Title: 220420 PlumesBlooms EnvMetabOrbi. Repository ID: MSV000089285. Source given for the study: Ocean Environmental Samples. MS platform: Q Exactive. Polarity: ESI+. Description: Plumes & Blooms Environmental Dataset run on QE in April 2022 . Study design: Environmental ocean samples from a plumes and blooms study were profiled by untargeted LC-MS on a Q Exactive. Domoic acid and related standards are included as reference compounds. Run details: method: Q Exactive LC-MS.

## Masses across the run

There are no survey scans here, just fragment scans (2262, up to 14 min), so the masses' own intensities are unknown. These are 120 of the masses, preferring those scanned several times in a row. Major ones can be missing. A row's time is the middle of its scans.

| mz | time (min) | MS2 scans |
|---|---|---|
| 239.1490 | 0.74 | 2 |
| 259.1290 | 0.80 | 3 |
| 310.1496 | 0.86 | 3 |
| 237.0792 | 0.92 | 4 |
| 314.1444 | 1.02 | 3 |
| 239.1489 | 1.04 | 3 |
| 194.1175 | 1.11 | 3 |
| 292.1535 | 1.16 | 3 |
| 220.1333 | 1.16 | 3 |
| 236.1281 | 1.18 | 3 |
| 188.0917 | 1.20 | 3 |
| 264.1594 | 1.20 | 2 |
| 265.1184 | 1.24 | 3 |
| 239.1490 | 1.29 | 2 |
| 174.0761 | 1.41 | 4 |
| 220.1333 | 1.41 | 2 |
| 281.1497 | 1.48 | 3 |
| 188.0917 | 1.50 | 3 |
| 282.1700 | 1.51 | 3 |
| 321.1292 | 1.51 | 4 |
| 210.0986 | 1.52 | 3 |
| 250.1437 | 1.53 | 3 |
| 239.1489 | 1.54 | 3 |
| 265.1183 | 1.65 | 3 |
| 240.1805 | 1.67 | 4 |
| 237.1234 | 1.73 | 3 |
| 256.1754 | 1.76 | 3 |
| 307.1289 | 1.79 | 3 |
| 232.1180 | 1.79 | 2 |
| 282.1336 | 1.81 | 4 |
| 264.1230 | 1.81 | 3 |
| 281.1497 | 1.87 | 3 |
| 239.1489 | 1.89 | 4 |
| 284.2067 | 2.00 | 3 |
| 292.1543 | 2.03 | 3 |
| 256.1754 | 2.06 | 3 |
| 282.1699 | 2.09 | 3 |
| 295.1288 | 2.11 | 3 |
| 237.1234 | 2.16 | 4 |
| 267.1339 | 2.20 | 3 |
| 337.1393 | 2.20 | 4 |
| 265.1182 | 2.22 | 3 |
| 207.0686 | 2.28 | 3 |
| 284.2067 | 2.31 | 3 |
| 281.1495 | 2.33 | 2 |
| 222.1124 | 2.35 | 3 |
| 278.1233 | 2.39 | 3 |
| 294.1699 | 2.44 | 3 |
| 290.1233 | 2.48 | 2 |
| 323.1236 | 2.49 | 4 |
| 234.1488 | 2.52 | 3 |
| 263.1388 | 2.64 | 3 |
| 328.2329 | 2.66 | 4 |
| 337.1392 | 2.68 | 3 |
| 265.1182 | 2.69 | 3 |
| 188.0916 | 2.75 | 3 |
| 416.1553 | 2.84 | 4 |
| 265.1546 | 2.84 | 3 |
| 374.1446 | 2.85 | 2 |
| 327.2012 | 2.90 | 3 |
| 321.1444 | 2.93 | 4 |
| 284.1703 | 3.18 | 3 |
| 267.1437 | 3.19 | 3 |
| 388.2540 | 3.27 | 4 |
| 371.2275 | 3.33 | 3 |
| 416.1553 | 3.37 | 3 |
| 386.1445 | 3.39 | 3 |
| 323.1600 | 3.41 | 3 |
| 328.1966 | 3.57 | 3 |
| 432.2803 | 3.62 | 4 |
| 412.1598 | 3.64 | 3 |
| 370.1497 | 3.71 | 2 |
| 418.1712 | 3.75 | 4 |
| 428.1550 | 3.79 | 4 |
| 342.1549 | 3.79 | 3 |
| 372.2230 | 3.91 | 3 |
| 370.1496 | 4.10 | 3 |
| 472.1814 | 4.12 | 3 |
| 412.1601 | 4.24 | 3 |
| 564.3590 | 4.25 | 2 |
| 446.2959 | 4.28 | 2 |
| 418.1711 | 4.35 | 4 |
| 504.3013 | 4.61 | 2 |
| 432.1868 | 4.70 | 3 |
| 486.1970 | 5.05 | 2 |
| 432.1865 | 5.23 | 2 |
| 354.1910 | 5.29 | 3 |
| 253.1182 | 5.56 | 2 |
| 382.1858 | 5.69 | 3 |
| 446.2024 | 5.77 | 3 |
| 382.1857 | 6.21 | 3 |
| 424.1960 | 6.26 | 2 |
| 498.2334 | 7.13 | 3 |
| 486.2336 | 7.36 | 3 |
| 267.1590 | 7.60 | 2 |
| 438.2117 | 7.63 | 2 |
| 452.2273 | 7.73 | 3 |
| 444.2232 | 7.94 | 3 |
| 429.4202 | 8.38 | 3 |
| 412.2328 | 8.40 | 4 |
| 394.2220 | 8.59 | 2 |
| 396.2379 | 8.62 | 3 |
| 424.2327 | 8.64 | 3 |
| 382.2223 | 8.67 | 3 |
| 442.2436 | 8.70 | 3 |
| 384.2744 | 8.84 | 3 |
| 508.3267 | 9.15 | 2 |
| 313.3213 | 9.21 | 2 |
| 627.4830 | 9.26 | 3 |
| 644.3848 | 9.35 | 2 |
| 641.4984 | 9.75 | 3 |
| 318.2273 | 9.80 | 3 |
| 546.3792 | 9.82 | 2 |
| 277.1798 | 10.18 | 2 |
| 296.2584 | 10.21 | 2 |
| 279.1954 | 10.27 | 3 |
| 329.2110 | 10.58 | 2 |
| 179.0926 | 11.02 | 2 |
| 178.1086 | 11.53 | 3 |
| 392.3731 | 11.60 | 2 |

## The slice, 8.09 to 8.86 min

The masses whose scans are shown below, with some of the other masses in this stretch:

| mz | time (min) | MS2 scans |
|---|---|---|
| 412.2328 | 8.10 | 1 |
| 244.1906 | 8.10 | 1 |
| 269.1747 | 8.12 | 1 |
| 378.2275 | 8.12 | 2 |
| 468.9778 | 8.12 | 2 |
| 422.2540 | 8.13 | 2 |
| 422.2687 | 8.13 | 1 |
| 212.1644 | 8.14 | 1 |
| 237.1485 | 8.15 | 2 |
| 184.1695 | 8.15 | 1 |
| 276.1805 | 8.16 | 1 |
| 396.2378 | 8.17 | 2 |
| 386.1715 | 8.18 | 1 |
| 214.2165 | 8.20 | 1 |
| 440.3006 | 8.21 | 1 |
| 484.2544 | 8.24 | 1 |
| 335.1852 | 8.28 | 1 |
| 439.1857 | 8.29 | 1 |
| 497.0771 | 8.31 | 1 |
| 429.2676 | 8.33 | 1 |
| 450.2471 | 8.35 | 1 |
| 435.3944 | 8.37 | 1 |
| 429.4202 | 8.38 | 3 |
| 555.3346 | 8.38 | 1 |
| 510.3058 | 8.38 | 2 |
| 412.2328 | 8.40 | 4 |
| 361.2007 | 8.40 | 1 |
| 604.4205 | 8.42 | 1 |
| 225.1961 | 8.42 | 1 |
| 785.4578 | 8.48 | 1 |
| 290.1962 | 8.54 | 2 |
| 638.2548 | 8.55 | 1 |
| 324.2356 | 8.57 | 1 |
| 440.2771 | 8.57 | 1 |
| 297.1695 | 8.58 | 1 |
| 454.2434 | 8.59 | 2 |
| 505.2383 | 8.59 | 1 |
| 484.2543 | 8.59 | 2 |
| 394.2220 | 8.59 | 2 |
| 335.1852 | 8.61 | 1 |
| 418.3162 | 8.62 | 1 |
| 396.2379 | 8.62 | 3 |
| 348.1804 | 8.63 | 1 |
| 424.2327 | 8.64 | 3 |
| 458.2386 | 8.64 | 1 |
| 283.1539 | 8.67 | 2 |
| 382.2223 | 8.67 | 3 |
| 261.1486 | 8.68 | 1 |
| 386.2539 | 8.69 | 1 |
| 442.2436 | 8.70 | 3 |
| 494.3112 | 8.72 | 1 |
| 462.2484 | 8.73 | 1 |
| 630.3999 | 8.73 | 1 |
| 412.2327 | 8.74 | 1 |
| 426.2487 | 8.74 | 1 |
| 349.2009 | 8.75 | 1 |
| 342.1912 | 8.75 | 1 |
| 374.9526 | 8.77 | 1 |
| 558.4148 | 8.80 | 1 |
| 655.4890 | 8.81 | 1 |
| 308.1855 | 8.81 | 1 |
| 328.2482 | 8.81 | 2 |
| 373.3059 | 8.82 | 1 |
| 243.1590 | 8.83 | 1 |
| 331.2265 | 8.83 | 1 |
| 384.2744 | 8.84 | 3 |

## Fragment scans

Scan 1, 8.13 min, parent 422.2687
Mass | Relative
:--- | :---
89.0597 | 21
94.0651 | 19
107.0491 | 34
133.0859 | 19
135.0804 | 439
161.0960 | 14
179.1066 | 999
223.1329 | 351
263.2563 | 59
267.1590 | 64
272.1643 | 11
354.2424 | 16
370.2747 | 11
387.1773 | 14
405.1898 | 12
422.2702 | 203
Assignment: Tentative composition C27H36NO3+. Confidence 0.55.
Fragment ions:
135.0804 C9H11O+
179.1066 C11H15O2+
223.1329 C13H19O3+
422.2702 C27H36NO3+ precursor

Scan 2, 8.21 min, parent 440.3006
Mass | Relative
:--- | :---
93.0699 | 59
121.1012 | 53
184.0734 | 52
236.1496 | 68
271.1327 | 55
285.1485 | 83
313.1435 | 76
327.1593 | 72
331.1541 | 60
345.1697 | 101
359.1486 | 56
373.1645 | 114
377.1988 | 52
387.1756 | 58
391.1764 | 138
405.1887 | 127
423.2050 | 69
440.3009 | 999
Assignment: Level 3: LDGTS 14:3 | C24H41NO6 | [M+H]+. The chain is known only by its carbons and double bonds.
Fragment ions:
93.0699 C7H9+
121.1012 C9H13+
236.1496 C10H22NO5+
440.3009 C24H42NO6+ precursor

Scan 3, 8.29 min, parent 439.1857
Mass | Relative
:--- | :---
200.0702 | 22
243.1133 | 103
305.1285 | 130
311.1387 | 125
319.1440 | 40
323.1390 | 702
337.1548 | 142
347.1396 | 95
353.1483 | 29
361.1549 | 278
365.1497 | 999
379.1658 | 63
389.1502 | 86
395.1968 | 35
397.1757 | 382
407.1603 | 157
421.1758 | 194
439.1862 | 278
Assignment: C24H27N2O6+; most likely C24H26N2O6 as [M+H]+. No structure assigned. Confidence 0.88.
Fragment ions:
243.1133 C14H15N2O2+
305.1285 C19H17N2O2+
311.1387 C18H19N2O3+
319.1440 C20H19N2O2+
323.1390 C19H19N2O3+
337.1548 C20H21N2O3+
347.1396 C21H19N2O3+ loss of C3H8O3
361.1549 C22H21N2O3+ loss of C2H6O3
365.1497 C21H21N2O4+ loss of C3H6O2
379.1658 C22H23N2O4+ loss of C2H4O2
389.1502 C23H21N2O4+
397.1757 C22H25N2O5+ loss of C2H2O
407.1603 C23H23N2O5+ loss of CH4O
421.1758 C24H25N2O5+ loss of H2O
439.1862 C24H27N2O6+ precursor

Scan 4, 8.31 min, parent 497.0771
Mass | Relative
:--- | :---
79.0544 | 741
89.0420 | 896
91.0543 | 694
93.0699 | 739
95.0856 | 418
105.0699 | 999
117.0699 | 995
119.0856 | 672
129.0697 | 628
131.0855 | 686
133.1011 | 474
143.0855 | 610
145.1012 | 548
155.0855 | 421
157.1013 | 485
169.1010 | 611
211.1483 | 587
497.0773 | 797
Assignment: By mass alone: 169.1010 C13H13+, 157.1013 C12H13+, 155.0855 C12H11+, 145.1012 C11H13+, 143.0855 C11H11+, 133.1011 C10H13+, 131.0855 C10H11+, 129.0697 C10H9+, 119.0856 C9H11+, 117.0699 C9H9+, 105.0699 C8H9+, 95.0856 C7H11+, 93.0699 C7H9+, 91.0543 C7H7+, 79.0544 C6H7+. Commonly read as 91.0543 (benzyl or tropylium), though other structures fit.

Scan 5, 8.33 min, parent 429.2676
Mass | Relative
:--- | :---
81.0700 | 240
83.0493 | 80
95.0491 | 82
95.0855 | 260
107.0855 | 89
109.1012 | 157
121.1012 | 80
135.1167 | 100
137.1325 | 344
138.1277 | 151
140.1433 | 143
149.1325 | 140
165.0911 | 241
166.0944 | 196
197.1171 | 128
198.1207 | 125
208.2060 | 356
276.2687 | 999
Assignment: By mass alone: 165.0911 C10H13O2+, 149.1325 C11H17+, 140.1433 C9H18N+, 138.1277 C9H16N+, 137.1325 C10H17+, 135.1167 C10H15+, 121.1012 C9H13+, 109.1012 C8H13+, 107.0855 C8H11+, 95.0855 C7H11+, 95.0491 C6H7O+, 83.0493 C5H7O+, 81.0700 C6H9+.

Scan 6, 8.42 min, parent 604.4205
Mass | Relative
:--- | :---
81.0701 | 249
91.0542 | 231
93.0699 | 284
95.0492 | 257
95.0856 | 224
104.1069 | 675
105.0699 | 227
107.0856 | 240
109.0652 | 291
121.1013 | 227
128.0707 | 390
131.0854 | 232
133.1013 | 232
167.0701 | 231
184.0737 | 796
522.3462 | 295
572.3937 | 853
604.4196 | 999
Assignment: Mass differences fit CH4O to 572.3937. By mass alone: 133.1013 C10H13+, 131.0854 C10H11+, 128.0707 C6H10NO2+, 121.1013 C9H13+, 109.0652 C7H9O+, 107.0856 C8H11+, 105.0699 C8H9+, 104.1069 C5H14NO+, 95.0856 C7H11+, 95.0492 C6H7O+, 93.0699 C7H9+, 91.0542 C7H7+, 81.0701 C6H9+. Commonly read as 104.1069 (choline), 91.0542 (benzyl or tropylium), though other structures fit.

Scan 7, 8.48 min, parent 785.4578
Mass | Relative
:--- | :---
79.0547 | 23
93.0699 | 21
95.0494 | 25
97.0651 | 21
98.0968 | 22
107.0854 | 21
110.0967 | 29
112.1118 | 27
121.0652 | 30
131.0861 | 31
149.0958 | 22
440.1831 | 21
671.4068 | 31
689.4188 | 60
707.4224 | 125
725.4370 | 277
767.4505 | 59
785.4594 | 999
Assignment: Mass differences fit C2H4O2 to 725.4370. By mass alone: 149.0958 C10H13O+, 121.0652 C8H9O+, 112.1118 C7H14N+, 110.0967 C7H12N+, 107.0854 C8H11+, 98.0968 C6H12N+, 97.0651 C6H9O+, 95.0494 C6H7O+, 93.0699 C7H9+, 79.0547 C6H7+.

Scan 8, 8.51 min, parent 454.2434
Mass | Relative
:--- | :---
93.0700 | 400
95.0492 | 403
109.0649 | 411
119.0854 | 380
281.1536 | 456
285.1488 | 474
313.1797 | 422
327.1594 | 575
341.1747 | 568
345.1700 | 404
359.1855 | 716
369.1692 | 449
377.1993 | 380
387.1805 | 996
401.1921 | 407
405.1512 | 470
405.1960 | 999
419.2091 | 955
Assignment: C23H36NO8+; most likely C23H32O8 as [M+NH4]+. No structure assigned. Confidence 0.94.
Fragment ions:
93.0700 C7H9+
95.0492 C6H7O+
109.0649 C7H9O+
119.0854 C9H11+
313.1797 C20H25O3+
327.1594 C20H23O4+
341.1747 C21H25O4+
345.1700 C20H25O5+
359.1855 C21H27O5+
369.1692 C22H25O5+
387.1805 C22H27O6+

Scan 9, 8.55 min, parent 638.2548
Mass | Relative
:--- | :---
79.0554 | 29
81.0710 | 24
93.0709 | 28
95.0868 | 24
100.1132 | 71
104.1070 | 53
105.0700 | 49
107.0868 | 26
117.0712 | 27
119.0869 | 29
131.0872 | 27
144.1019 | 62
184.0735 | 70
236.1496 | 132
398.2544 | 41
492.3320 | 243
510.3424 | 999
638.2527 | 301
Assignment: By mass alone: 144.1019 C7H14NO2+, 104.1070 C5H14NO+.

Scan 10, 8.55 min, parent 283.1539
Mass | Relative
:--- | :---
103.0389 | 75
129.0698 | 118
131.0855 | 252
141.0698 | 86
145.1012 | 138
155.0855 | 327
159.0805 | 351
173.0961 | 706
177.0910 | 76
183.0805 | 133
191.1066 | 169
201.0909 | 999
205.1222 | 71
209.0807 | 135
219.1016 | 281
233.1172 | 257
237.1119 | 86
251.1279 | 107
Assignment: C15H23O5+; most likely C15H22O5 as [M+H]+. No structure assigned. Confidence 0.89.
Fragment ions:
103.0389 C4H7O3+
129.0698 C10H9+
131.0855 C10H11+
141.0698 C11H9+
145.1012 C11H13+
155.0855 C12H11+
173.0961 C12H13O+
177.0910 C11H13O2+
183.0805 C13H11O+
191.1066 C12H15O2+ loss of C3H8O3
201.0909 C13H13O2+
205.1222 C13H17O2+ loss of C2H6O3
209.0807 C11H13O4+ loss of C4H10O
219.1016 C13H15O3+
233.1172 C14H17O3+
237.1119 C13H17O4+ loss of C2H6O
251.1279 C14H19O4+ loss of CH4O

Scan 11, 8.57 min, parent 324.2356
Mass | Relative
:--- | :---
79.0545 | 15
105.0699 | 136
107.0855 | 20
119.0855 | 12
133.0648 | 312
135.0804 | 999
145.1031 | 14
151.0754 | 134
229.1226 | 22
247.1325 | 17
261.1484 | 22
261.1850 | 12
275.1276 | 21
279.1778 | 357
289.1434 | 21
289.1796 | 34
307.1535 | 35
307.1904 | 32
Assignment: Tentative composition C19H34NOS+. Confidence 0.53.
Fragment ions:
105.0699 C8H9+
133.0648 C9H9O+
135.0804 C9H11O+
279.1778 C17H27OS+ loss of C2H7N

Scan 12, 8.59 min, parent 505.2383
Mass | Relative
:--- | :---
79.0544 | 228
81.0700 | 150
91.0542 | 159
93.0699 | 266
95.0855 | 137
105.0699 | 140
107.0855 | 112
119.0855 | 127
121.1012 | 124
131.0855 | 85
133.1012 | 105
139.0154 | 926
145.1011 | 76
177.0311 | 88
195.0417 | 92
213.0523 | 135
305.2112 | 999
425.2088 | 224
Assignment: By mass alone: 145.1011 C11H13+, 133.1012 C10H13+, 131.0855 C10H11+, 121.1012 C9H13+, 119.0855 C9H11+, 107.0855 C8H11+, 105.0699 C8H9+, 95.0855 C7H11+, 93.0699 C7H9+, 91.0542 C7H7+, 81.0700 C6H9+, 79.0544 C6H7+. Commonly read as 91.0542 (benzyl or tropylium), though other structures fit.

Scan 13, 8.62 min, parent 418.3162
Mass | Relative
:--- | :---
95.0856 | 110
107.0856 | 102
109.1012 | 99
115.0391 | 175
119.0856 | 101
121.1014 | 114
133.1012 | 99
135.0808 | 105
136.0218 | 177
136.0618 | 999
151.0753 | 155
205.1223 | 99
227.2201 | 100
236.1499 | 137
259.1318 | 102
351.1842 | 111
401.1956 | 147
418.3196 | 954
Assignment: By mass alone: 136.0618 C5H6N5+, 135.0808 C9H11O+, 133.1012 C10H13+, 121.1014 C9H13+, 119.0856 C9H11+, 115.0391 C5H7O3+, 109.1012 C8H13+, 107.0856 C8H11+, 95.0856 C7H11+. Commonly read as 136.0618 (protonated adenine), though other structures fit.

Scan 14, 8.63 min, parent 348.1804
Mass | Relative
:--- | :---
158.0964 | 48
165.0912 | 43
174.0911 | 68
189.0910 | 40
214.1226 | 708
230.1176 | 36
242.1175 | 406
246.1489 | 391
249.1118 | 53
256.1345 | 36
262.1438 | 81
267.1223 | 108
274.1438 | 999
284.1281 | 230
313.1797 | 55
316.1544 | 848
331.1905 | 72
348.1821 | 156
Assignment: Composition C19H26NO5+; not identified further. Confidence 1.00.
Fragment ions:
158.0964 C11H12N+
165.0912 C10H13O2+
174.0911 C11H12NO+
189.0910 C12H13O2+
214.1226 C14H16NO+
242.1175 C15H16NO2+
246.1489 C15H20NO2+
249.1118 C14H17O4+ loss of C5H9NO
262.1438 C15H20NO3+ loss of C4H6O2
267.1223 C14H19O5+ loss of C5H7N
274.1438 C16H20NO3+ loss of C3H6O2
284.1281 C17H18NO3+
316.1544 C18H22NO4+ loss of CH4O
348.1821 C19H26NO5+ precursor

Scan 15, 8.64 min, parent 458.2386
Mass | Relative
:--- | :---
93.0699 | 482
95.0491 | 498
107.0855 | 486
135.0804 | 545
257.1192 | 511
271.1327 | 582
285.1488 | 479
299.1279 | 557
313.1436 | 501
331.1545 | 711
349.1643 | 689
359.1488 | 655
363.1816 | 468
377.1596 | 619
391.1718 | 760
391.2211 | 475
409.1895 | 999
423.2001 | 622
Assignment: Composition C22H36NO9+; not identified further. Confidence 0.98.
Fragment ions:
93.0699 C7H9+
95.0491 C6H7O+
107.0855 C8H11+
135.0804 C9H11O+
313.1436 C19H21O4+
331.1545 C19H23O5+
349.1643 C19H25O6+
359.1488 C20H23O6+
377.1596 C20H25O7+

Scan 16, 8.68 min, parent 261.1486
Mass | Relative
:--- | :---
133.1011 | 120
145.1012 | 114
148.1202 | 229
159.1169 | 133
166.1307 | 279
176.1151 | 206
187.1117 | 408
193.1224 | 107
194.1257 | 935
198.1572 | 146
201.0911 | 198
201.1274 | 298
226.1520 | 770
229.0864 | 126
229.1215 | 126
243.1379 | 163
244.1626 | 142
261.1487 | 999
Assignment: Composition C16H21O3+; not identified further.

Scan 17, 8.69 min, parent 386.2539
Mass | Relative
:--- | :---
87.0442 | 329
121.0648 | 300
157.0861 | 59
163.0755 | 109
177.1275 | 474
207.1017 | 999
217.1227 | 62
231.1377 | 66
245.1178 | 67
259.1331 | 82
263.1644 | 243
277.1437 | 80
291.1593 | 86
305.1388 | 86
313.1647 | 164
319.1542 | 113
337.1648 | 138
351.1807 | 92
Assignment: [M+NH4]+ of C20H32O6, probably Cc1cc(CCC(=O)OCCOCCOCCO)cc(C(C)(C)C)c1O. Confidence 0.74. Class: Benzene and substituted derivatives.
Fragment ions:
87.0442 C4H7O2+
121.0648 C8H9O+
157.0861 C8H13O3+
163.0755 C10H11O2+
177.1275 C12H17O+
207.1017 C12H15O3+
291.1593 C17H23O4+
313.1647 C16H25O6+ loss of C4H11N
Candidates for C20H32O6 [M+NH4]+, with the chance of each:
Cc1cc(CCC(=O)OCCOCCOCCO)cc(C(C)(C)C)c1O (0.74)
something else (0.26)

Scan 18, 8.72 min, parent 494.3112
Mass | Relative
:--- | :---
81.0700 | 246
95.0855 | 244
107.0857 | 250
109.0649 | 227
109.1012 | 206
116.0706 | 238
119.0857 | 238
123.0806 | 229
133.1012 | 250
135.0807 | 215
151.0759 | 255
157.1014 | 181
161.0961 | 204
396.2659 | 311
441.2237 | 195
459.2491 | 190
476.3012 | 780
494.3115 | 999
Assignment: Composition C27H44NO7+; not identified further. A better scan would help confirm this. Confidence 0.98.
Fragment ions:
81.0700 C6H9+
95.0855 C7H11+
107.0857 C8H11+
109.0649 C7H9O+
109.1012 C8H13+
116.0706 C5H10NO2+
119.0857 C9H11+
123.0806 C8H11O+
133.1012 C10H13+
135.0807 C9H11O+
151.0759 C9H11O2+
157.1014 C12H13+
161.0961 C11H13O+
396.2659 C26H36O3+•
476.3012 C27H42NO6+ loss of H2O
494.3115 C27H44NO7+ precursor

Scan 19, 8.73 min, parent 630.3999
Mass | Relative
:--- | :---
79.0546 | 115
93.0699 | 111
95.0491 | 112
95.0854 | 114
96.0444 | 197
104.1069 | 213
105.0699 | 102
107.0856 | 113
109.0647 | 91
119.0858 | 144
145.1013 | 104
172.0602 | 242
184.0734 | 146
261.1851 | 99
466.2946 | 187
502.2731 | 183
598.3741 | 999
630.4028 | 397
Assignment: Tentative composition C36H56NO8+. Confidence 0.88.
Fragment ions:
79.0546 C6H7+
93.0699 C7H9+
95.0491 C6H7O+
95.0854 C7H11+
96.0444 C5H6NO+
104.1069 C5H14NO+
105.0699 C8H9+
107.0856 C8H11+
109.0647 C7H9O+
119.0858 C9H11+
145.1013 C11H13+
172.0602 C7H10NO4+
261.1851 C17H25O2+
466.2946 C29H40NO4+
598.3741 C35H52NO7+ loss of CH4O
630.4028 C36H56NO8+ precursor

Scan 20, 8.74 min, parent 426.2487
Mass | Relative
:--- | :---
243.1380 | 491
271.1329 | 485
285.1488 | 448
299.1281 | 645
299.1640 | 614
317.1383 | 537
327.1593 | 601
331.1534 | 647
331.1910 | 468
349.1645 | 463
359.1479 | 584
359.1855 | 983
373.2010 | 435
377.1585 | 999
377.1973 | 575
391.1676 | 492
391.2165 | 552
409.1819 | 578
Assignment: C22H36NO7+; most likely C22H32O7 as [M+NH4]+. No structure assigned. Confidence 0.96.
Fragment ions:
299.1640 C19H23O3+
327.1593 C20H23O4+
331.1534 C19H23O5+
331.1910 C20H27O4+
349.1645 C19H25O6+
359.1855 C21H27O5+
373.2010 C22H29O5+ loss of 2 H2O + NH3

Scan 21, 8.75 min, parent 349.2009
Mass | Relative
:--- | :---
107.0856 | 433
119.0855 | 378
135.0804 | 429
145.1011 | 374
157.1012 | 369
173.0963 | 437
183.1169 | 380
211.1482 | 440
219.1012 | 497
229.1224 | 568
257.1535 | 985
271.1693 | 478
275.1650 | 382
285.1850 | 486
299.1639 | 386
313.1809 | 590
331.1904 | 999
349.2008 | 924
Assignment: C20H29O5+; most likely C20H28O5 as [M+H]+. No structure assigned. Confidence 0.86.
Fragment ions:
107.0856 C8H11+
119.0855 C9H11+
135.0804 C9H11O+
145.1011 C11H13+
157.1012 C12H13+
173.0963 C12H13O+
183.1169 C14H15+
211.1482 C16H19+
219.1012 C13H15O3+
229.1224 C15H17O2+
257.1535 C17H21O2+ loss of C3H8O3
271.1693 C18H23O2+ loss of C2H6O3
275.1650 C17H23O3+ loss of C3H6O2
285.1850 C19H25O2+ loss of CH2O2 + H2O
299.1639 C19H23O3+
331.1904 C20H27O4+ loss of H2O
349.2008 C20H29O5+ precursor

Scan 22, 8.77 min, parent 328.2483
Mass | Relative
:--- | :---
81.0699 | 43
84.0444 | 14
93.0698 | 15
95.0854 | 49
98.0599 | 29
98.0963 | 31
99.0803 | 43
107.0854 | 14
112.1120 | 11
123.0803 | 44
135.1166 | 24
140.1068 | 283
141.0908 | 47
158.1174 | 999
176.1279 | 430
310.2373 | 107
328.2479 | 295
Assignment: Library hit: C1(O)CC(=O)OC(C)CCCCCCCC(=O)NC1CC(C)C; C18H33NO4; [M+H]+. Regioisomers cannot be ruled out by MS2.
Fragment ions:
107.0854 C8H11+
112.1120 C7H14N+
123.0803 C8H11O+
135.1166 C10H15+
140.1068 C8H14NO+
158.1174 C8H16NO2+
176.1279 C8H18NO3+
310.2373 C18H32NO3+ loss of H2O
328.2479 C18H34NO4+ precursor

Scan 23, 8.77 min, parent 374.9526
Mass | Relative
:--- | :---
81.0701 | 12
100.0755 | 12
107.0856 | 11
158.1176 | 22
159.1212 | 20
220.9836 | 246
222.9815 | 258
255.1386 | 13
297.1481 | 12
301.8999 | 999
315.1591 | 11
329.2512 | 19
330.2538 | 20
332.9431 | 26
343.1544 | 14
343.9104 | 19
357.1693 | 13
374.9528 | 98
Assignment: Candidate ion formulas, none certain: C16H9BrClN2O2+, score 0.80. If right, neutral C16H8BrClN2O2, [M+H]+.

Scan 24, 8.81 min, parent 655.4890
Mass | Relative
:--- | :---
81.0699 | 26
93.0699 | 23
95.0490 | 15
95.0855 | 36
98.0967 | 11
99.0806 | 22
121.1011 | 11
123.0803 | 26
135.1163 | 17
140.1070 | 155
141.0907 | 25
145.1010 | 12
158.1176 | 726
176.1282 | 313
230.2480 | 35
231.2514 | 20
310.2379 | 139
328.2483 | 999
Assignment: Appears at about the same time as scan 22, and together they fit one molecule, C18H33NO4, as [M+H]+ there and [2M+H]+ here. So this ion is probably C36H67N2O8+.
Fragment ions:
140.1070 C8H14NO+
158.1176 C8H16NO2+
176.1282 C8H18NO3+
310.2379 C18H32NO3+
328.2483 C18H34NO4+

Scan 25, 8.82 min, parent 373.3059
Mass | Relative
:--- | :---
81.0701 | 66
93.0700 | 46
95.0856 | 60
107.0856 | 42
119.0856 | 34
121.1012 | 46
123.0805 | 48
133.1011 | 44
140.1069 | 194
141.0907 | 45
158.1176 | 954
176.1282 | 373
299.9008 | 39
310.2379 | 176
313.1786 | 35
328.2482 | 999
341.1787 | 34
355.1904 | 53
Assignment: Tentative composition C20H41N2O4+. Confidence 0.71.
Fragment ions:
81.0701 C6H9+
93.0700 C7H9+
95.0856 C7H11+
107.0856 C8H11+
121.1012 C9H13+
123.0805 C8H11O+
133.1011 C10H13+
140.1069 C8H14NO+
141.0907 C8H13O2+
158.1176 C8H16NO2+
176.1282 C8H18NO3+
310.2379 C18H32NO3+
328.2482 C18H34NO4+ loss of C2H7N

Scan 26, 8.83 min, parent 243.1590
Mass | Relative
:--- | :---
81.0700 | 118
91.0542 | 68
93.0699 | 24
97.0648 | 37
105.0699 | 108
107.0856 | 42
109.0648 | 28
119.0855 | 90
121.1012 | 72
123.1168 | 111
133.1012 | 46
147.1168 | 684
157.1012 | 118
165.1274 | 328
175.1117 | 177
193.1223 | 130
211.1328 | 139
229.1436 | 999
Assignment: Tentatively the lipid FA 12:2;O2 methyl ester (C13H22O4, [M+H]+). Confidence 0.55.
Fragment ions:
81.0700 C6H9+
91.0542 C7H7+
105.0699 C8H9+
107.0856 C8H11+
119.0855 C9H11+
121.1012 C9H13+
123.1168 C9H15+
133.1012 C10H13+
147.1168 C11H15+
157.1012 C12H13+
165.1274 C11H17O+ loss of C2H6O3
175.1117 C12H15O+
193.1223 C12H17O2+
211.1328 C12H19O3+ loss of CH4O
229.1436 C12H21O4+ loss of CH2

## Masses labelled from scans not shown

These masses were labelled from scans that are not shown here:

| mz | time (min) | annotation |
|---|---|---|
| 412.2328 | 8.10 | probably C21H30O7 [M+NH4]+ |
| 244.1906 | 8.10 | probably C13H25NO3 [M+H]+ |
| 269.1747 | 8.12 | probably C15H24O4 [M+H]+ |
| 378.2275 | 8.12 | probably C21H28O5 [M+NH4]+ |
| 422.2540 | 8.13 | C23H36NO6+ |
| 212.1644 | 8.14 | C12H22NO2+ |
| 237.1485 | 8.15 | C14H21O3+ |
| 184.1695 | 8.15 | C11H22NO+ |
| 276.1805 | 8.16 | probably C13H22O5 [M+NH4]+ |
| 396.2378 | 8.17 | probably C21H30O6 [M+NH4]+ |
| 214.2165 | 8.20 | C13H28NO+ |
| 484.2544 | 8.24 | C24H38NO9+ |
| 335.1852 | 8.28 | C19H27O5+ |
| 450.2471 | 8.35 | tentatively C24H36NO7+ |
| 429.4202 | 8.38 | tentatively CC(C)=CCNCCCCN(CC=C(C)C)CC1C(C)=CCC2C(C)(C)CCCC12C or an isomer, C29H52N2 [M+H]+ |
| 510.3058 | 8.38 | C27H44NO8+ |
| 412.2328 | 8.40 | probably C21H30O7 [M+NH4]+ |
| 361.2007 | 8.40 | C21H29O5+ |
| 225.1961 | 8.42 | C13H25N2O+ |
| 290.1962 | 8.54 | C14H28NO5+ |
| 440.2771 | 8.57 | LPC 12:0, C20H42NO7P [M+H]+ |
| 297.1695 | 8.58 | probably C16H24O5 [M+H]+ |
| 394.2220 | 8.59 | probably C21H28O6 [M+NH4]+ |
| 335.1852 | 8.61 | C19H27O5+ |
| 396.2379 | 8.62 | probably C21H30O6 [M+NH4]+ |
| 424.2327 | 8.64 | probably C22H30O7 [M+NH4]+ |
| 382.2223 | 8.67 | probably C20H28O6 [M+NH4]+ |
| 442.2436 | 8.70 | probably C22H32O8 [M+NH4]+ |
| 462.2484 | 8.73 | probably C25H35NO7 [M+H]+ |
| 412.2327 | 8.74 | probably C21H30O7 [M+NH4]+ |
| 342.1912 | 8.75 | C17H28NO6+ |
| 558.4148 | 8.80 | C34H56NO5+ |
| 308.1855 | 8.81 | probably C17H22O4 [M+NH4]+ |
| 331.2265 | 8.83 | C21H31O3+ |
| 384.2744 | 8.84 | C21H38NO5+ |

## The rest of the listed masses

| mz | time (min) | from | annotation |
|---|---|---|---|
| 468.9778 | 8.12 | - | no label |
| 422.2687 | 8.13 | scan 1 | tentatively C27H36NO3+ |
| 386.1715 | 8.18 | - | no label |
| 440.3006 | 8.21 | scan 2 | LDGTS 14:3, C24H41NO6 [M+H]+ |
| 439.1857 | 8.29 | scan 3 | probably C24H26N2O6 [M+H]+ |
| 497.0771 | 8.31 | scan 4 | no label |
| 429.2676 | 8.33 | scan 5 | no label |
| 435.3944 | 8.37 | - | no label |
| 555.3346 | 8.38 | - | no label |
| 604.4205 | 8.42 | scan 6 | no label |
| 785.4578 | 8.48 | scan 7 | no label |
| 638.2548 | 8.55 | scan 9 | no label |
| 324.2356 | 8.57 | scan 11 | tentatively C19H34NOS+ |
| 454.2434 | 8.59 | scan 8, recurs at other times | probably C23H32O8 [M+NH4]+ (perhaps background, or a peak's tail) |
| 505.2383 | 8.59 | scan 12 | no label |
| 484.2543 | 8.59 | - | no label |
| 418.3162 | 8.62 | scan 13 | no label |
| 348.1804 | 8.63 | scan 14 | C19H26NO5+ |
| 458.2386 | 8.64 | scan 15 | C22H36NO9+ |
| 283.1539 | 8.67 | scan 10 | probably C15H22O5 [M+H]+ |
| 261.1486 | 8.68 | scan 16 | probably C16H21O3+ |
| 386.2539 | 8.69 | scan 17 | likely Cc1cc(CCC(=O)OCCOCCOCCO)cc(C(C)(C)C)c1O, C20H32O6 [M+NH4]+, usually a lab contaminant |
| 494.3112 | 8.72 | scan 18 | probably C27H44NO7+ |
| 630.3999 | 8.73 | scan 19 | tentatively C36H56NO8+ |
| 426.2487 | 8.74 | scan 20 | probably C22H32O7 [M+NH4]+ |
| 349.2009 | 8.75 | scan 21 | probably C20H28O5 [M+H]+ |
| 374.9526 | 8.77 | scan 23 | no label |
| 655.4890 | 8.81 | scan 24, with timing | probably [2M+H]+ of the molecule that gives 328.2482 (putatively CC(C)CC1NC(=O)CCCCCCCC(C)OC(=O)CC1O) |
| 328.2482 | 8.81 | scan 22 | putatively CC(C)CC1NC(=O)CCCCCCCC(C)OC(=O)CC1O, C18H33NO4 [M+H]+ |
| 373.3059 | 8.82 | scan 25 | tentatively C20H41N2O4+ |
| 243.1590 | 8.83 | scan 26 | tentatively FA 12:2;O2 methyl ester, C13H22O4 [M+H]+ |

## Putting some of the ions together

- At 8.81 min, 2 masses probably come from one molecule, putatively CC(C)CC1NC(=O)CCCCCCCC(C)OC(=O)CC1O (C18H33NO4): 328.2482 [M+H]+ and 655.4890 [2M+H]+.